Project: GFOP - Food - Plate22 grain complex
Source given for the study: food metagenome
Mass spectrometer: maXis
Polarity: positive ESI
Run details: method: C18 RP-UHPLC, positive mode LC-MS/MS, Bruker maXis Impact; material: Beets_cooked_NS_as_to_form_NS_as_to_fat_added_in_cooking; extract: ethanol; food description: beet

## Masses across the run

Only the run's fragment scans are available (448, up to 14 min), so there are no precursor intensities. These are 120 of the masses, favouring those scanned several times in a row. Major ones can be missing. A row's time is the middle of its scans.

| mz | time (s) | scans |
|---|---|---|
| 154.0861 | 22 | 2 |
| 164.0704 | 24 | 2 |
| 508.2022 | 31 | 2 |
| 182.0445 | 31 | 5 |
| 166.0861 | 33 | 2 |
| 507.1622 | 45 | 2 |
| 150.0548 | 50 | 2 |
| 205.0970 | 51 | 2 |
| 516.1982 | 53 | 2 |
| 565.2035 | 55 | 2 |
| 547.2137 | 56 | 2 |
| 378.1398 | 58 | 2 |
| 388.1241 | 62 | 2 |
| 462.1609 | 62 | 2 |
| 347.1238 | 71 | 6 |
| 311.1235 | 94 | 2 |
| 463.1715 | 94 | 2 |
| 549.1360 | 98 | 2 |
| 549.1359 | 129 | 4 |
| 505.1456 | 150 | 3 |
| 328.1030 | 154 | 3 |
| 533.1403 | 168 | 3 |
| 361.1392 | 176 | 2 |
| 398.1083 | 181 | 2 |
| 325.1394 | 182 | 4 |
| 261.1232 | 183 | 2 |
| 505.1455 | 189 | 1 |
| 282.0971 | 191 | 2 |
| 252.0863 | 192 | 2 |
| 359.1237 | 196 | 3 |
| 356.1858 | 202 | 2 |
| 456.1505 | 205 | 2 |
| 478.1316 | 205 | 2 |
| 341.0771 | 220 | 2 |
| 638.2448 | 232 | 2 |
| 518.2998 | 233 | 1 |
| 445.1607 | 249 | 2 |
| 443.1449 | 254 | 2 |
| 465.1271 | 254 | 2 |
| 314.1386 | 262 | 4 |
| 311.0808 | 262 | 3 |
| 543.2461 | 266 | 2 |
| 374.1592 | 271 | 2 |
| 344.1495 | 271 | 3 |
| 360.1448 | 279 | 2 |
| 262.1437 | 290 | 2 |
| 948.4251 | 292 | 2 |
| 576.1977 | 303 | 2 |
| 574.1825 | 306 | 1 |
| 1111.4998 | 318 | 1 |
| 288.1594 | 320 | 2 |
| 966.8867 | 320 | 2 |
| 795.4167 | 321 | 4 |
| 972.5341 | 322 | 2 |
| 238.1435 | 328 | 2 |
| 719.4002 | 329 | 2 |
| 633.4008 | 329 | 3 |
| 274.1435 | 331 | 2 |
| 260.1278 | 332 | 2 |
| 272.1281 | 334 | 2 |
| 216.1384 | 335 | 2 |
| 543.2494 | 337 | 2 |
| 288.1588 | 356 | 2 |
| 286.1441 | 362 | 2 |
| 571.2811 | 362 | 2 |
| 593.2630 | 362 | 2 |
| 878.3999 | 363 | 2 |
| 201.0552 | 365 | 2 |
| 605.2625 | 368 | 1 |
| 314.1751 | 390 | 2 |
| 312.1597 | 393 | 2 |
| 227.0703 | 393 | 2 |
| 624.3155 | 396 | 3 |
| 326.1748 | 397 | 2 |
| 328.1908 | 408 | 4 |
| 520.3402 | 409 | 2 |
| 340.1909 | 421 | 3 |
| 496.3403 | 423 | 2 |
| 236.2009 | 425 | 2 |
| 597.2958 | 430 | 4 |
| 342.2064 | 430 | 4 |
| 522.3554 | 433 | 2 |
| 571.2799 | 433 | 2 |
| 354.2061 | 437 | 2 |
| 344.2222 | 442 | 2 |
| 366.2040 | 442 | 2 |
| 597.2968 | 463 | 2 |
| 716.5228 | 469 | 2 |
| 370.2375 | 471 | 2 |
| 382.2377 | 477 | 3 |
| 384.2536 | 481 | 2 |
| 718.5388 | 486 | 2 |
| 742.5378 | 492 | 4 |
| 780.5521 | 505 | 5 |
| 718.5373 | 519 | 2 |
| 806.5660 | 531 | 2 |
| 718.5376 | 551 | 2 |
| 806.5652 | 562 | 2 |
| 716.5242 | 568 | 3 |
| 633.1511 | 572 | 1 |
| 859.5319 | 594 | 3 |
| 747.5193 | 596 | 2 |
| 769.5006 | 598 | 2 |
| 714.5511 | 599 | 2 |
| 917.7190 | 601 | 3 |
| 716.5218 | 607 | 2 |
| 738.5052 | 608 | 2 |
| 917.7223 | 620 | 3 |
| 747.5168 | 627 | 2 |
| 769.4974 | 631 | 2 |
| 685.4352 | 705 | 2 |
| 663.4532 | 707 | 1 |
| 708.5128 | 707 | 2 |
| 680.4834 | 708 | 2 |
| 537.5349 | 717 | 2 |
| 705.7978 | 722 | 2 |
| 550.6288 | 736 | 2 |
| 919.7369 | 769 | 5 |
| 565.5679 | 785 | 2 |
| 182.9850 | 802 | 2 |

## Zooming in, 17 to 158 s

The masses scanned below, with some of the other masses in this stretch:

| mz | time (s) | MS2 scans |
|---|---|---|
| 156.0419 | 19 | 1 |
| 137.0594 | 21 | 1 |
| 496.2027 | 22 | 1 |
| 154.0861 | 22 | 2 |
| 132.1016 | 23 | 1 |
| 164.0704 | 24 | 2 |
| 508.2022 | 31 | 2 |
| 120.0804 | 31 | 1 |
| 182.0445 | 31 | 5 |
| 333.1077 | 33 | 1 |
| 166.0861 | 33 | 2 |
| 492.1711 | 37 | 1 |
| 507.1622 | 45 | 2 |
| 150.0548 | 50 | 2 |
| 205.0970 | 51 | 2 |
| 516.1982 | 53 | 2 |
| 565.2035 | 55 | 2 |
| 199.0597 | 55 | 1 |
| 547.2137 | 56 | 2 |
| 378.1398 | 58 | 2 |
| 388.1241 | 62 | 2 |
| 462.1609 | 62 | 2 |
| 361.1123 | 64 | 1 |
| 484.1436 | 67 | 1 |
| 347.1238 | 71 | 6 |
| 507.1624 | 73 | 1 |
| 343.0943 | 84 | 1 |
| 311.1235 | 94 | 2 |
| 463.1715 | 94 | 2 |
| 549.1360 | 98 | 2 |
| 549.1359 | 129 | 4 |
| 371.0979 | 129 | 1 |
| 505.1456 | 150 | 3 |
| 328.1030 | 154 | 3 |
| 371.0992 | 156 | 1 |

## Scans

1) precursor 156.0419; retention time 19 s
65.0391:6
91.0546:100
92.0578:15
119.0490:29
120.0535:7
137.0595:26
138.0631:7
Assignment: By mass alone: 91.0546 C7H7+, 65.0391 C5H5+. Formula candidates: C3H11NO4P+ 0.10. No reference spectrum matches.

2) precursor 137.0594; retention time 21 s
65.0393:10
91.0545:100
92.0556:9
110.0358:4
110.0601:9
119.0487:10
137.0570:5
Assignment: C8H9O2+; most likely C8H8O2 as [M+H]+. No structure assigned.
Peak assignments:
m/z 119.0487 C8H7O+ (loss of H2O)
m/z 91.0545 C7H7+ (loss of CH2O2)
m/z 65.0393 C5H5+ (loss of C3H4O2)
Ranked candidates for C8H8O2 [M+H]+:
3,4-Dihydroxystyrene, C=Cc1ccc(O)c(O)c1: 8%
2-hydroxy-3-methylcyclohepta-2,4,6-trien-1-one, Cc1ccccc(=O)c1O: 4%
2'-Hydroxyacetophenone, CC(=O)c1ccccc1O: 3%
Phenylacetic acid, O=C(O)Cc1ccccc1: 3%
something else: 82%

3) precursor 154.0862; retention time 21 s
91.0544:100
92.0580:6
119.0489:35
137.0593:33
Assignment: Dopamine, C8H11NO2, [M+H]+, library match (level 2). SMILES NCCc1ccc(O)c(O)c1. Belongs to Benzenoids > Phenols.
Peak assignments:
m/z 137.0593 C8H9O2+ (loss of NH3)
m/z 119.0489 C8H7O+ (loss of H2O + NH3)
m/z 91.0544 C7H7+ benzyl/tropylium

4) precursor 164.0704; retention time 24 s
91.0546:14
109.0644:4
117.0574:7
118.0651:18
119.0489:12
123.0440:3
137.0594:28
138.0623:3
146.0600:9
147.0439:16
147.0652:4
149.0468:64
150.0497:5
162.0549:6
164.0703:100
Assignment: C9H10NO2+; most likely C9H9NO2 as [M+H]+. No structure assigned.
Peak assignments:
m/z 164.0703 C9H10NO2+ precursor
m/z 149.0468 C8H7NO2+•
m/z 147.0439 C9H7O2+ (loss of NH3)
m/z 146.0600 C9H8NO+ (loss of H2O)
m/z 137.0594 C8H9O2+ (loss of HCN)
m/z 123.0440 C7H7O2+ (loss of C2H3N)
m/z 119.0489 C8H7O+ (loss of CH3NO)
m/z 118.0651 C8H8N+ (loss of CH2O2)
m/z 117.0574 C8H7N+•
m/z 109.0644 C7H9O+ (loss of C2HNO)
m/z 91.0546 C7H7+ (loss of C2H3NO2)
Ranked candidates for C9H9NO2 [M+H]+:
3,4-dihydroisoquinoline-6,7-diol, Oc1cc2c(cc1O)CCN=C2: 28%
3,4-dihydroisoquinoline-7,8-diol, Oc1ccc2c(c1O)C=NCC2: 6%
something else: 66%

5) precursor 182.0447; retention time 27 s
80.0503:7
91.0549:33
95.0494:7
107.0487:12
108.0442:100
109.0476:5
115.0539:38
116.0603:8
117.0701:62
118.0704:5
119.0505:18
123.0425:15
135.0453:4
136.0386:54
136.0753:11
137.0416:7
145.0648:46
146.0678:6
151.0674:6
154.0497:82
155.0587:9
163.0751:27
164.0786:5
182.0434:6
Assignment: C8H8NO4+; most likely C8H7NO4 as [M+H]+. No structure assigned.
Peak assignments:
m/z 182.0434 C8H8NO4+ precursor
m/z 154.0497 C7H8NO3+ (loss of CO)
m/z 136.0386 C7H6NO2+ (loss of CH2O2)
m/z 108.0442 C6H6NO+ (loss of C2H2O3)
m/z 107.0487 C7H7O+ (loss of CHNO3)
m/z 95.0494 C6H7O+ (loss of C2HNO3)
m/z 91.0549 C7H7+ (loss of CHNO4)
m/z 80.0503 C5H6N+

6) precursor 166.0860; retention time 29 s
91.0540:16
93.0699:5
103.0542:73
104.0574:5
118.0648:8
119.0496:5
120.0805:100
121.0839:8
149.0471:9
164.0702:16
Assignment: C9H11NO2, [M+H]+: Phenylalanine or an isomer (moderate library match). NC(Cc1ccccc1)C(=O)O. Class: Organic acids and derivatives / Carboxylic acids and derivatives.
Peak assignments:
m/z 120.0805 C8H10N+ (loss of CH2O2)
m/z 118.0648 C8H8N+ (loss of CH4O2)
m/z 103.0542 C8H7+ (loss of CH5NO2)
m/z 93.0699 C7H9+ (loss of C2H3NO2)
m/z 91.0540 C7H7+ (loss of C2H5NO2)

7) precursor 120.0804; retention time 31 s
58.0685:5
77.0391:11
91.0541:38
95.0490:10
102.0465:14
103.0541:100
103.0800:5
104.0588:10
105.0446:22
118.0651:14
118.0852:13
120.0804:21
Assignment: Composition C8H10N+; not identified further.
Peak assignments:
m/z 120.0804 C8H10N+ precursor
m/z 103.0541 C8H7+ (loss of NH3)
m/z 102.0465 C8H6+•
m/z 91.0541 C7H7+ (loss of CH3N)
m/z 77.0391 C6H5+ (loss of C2H5N)

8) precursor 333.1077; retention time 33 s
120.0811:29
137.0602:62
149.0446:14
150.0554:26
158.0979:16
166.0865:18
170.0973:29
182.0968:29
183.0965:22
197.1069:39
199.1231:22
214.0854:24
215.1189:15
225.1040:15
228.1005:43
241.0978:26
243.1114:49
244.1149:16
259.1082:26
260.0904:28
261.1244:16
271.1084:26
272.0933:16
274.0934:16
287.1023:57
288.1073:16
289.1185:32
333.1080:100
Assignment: Ion formula probably C16H17N2O6+.
Peak assignments:
m/z 333.1080 C16H17N2O6+ precursor
m/z 289.1185 C15H17N2O4+ (loss of CO2)
m/z 287.1023 C15H15N2O4+ (loss of CH2O2)
m/z 274.0934 C14H14N2O4+•
m/z 271.1084 C15H15N2O3+ (loss of CH2O3)
m/z 260.0904 C14H14NO4+ (loss of C2H3NO2)
m/z 259.1082 C14H15N2O3+ (loss of C2H2O3)
m/z 243.1114 C14H15N2O2+ (loss of C2H2O4)
m/z 241.0978 C14H13N2O2+ (loss of C2H4O4)
m/z 214.0854 C13H12NO2+
m/z 199.1231 C13H15N2+
m/z 197.1069 C13H13N2+
m/z 182.0968 C13H12N+
m/z 166.0865 C9H12NO2+
m/z 150.0554 C8H8NO2+
m/z 149.0446 C5H9O5+
m/z 137.0602 C8H9O2+
m/z 120.0811 C8H10N+

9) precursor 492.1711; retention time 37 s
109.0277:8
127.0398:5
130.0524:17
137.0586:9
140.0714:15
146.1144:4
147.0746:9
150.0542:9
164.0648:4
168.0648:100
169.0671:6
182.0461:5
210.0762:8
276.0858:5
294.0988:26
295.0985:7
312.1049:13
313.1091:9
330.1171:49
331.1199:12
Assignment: Neutral losses: C6H10O5 to 330.1171, C12H20O10 to 168.0648. No confident formula. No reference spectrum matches.

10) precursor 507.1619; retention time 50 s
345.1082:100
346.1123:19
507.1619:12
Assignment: C23H27N2O11+; most likely C23H26N2O11 as [M+H]+. No structure assigned.
Peak assignments:
m/z 507.1619 C23H27N2O11+ precursor
m/z 345.1082 C17H17N2O6+
Ranked candidates:
2-Decarboxybetanin, O=C(O)C1=CC(=CC=[N+]2CCc3cc(OC4OC(CO)C(O)C(O)C4O)c(O)cc32)CC(C(=O)O)N1 as [M]+: 9%
O=C(O)C1CC(C=CN2c3cc(O)c(OC4OC(CO)C(O)C(O)C4O)cc3CC2C(=O)O)=CC=N1 as [M+H]+: 7%
something else: 84%

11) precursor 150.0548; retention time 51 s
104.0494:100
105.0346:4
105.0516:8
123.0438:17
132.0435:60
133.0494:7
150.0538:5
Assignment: [M+H]+ of C8H7NO2, probably 5,6-Dihydroxyindole, Oc1cc2cc[nH]c2cc1O. Class: Indoles and derivatives.
Peak assignments:
m/z 150.0538 C8H8NO2+ precursor
m/z 132.0435 C8H6NO+ (loss of H2O)
m/z 123.0438 C7H7O2+ (loss of HCN)
m/z 104.0494 C7H6N+ (loss of CH2O2)
Ranked candidates for C8H7NO2 [M+H]+:
5,6-Dihydroxyindole, Oc1cc2cc[nH]c2cc1O: 71%
something else: 29%

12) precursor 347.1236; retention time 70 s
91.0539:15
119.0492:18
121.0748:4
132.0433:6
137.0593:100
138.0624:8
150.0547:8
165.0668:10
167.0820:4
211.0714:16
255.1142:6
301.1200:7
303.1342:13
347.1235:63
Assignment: [M+H]+ of C17H18N2O6, probably Miraxanthin V, O=C(O)C1=CC(=CC=NCCc2ccc(O)c(O)c2)CC(C(=O)O)N1. Class: Carboxylic acids and derivatives.
Peak assignments:
m/z 347.1235 C17H19N2O6+ precursor
m/z 303.1342 C16H19N2O4+ (loss of CO2)
m/z 211.0714 C9H11N2O4+
m/z 167.0820 C8H11N2O2+
m/z 150.0547 C8H8NO2+
m/z 137.0593 C8H9O2+
m/z 132.0433 C8H6NO+
m/z 119.0492 C8H7O+
m/z 91.0539 C7H7+ benzyl/tropylium
Ranked candidates for C17H18N2O6 [M+H]+:
Miraxanthin V, O=C(O)C1=CC(=CC=NCCc2ccc(O)c(O)c2)CC(C(=O)O)N1: 77%
something else: 23%

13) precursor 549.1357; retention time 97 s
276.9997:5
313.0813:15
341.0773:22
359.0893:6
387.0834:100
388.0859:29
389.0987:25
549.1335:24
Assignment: C24H25N2O13+; most likely C24H24N2O13 as [M+H]+. No structure assigned.
Peak assignments:
m/z 549.1335 C24H25N2O13+ precursor
m/z 389.0987 C18H17N2O8+
m/z 387.0834 C18H15N2O8+
m/z 359.0893 C22H15O5+
m/z 341.0773 C17H13N2O6+
m/z 313.0813 C16H13N2O5+
Ranked candidates for C24H24N2O13 [M+H]+:
Neobetanin, O=C(O)c1cc(C=CN2c3cc(O)c(OC4OC(CO)C(O)C(O)C4O)cc3CC2C(=O)O)cc(C(=O)O)n1: 42%
something else: 58%

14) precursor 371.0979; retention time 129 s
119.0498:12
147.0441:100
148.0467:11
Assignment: C16H19O10+; most likely C16H18O10 as [M+H]+. No structure assigned.
Peak assignments:
m/z 147.0441 C9H7O2+
m/z 119.0498 C8H7O+

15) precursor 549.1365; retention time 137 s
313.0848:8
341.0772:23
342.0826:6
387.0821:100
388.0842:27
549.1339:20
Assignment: C24H25N2O13+; most likely C24H24N2O13 as [M+H]+. No structure assigned.
Peak assignments:
m/z 549.1339 C24H25N2O13+ precursor
m/z 387.0821 C18H15N2O8+
m/z 341.0772 C17H13N2O6+
m/z 313.0848 C21H13O3+
Ranked candidates for C24H24N2O13 [M+H]+:
Neobetanin, O=C(O)c1cc(C=CN2c3cc(O)c(OC4OC(CO)C(O)C(O)C4O)cc3CC2C(=O)O)cc(C(=O)O)n1: 42%
something else: 58%

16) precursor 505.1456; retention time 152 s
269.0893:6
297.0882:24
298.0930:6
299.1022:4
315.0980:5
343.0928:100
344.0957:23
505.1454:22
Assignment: C23H25N2O11+; most likely C23H24N2O11 as [M+H]+. No structure assigned.
Peak assignments:
m/z 505.1454 C23H25N2O11+ precursor
m/z 343.0928 C17H15N2O6+
m/z 315.0980 C16H15N2O5+
m/z 299.1022 C16H15N2O4+
Ranked candidates for C23H24N2O11 [M+H]+:
O=C(O)c1cc(C=CN2CCc3cc(OC4OC(CO)C(O)C(O)C4O)c(O)cc32)cc(C(=O)O)n1: 11%
O=C(O)c1cc(C=CN2c3cc(O)c(OC4OC(CO)C(O)C(O)C4O)cc3CC2C(=O)O)ccn1: 10%
something else: 79%

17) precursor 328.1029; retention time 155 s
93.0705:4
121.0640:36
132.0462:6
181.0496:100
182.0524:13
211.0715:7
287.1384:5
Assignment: Ion formula probably C14H18NO8+.
Peak assignments:
m/z 181.0496 C9H9O4+
m/z 121.0640 C8H9O+
m/z 93.0705 C7H9+

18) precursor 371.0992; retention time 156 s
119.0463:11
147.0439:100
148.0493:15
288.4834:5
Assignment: C16H19O10+; most likely C16H18O10 as [M+H]+. No structure assigned.
Peak assignments:
m/z 147.0439 C9H7O2+

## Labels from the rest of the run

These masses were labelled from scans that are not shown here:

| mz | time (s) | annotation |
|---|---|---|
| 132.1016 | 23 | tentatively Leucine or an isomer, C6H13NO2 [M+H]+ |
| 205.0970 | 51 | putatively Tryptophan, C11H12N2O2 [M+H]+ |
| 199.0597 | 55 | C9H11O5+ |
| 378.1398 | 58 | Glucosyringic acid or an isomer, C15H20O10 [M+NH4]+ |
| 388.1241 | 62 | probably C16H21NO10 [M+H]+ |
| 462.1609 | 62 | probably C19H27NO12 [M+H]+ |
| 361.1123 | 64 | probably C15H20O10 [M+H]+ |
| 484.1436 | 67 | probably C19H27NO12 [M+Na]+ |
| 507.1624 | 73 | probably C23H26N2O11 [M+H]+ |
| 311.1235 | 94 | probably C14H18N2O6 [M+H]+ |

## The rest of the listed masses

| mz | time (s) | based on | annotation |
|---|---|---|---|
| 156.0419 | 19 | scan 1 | unassigned |
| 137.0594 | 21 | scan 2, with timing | probably [M+H-NH3]+ of the molecule that gives 154.0861 (putatively Dopamine) |
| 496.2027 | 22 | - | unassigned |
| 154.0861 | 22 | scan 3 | putatively Dopamine, C8H11NO2 [M+H]+ |
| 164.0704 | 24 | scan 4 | probably C9H9NO2 [M+H]+ |
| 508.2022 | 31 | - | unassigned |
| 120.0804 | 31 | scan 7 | C8H10N+ |
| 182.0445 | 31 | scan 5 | probably C8H7NO4 [M+H]+ |
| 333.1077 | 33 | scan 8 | tentatively C16H17N2O6+ |
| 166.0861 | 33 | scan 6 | tentatively Phenylalanine or an isomer, C9H11NO2 [M+H]+ |
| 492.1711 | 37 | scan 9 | unassigned |
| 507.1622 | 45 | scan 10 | probably C23H26N2O11 [M+H]+ |
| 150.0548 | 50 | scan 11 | likely 5,6-Dihydroxyindole, C8H7NO2 [M+H]+ |
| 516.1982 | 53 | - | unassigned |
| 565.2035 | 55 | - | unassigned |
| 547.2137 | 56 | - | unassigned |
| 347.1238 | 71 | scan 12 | likely Miraxanthin V, C17H18N2O6 [M+H]+ |
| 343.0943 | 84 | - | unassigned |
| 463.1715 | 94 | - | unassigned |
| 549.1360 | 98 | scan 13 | probably C24H24N2O13 [M+H]+ |
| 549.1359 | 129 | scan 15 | probably C24H24N2O13 [M+H]+ |
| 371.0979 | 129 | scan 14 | probably C16H18O10 [M+H]+ |
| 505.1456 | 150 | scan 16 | probably C23H24N2O11 [M+H]+ |
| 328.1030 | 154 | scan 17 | tentatively C14H18NO8+ |
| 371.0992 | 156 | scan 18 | probably C16H18O10 [M+H]+ |

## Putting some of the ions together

- At 22 s, 2 masses probably come from one molecule, putatively Dopamine (C8H11NO2): 154.0861 [M+H]+ and 137.0594 [M+H-NH3]+.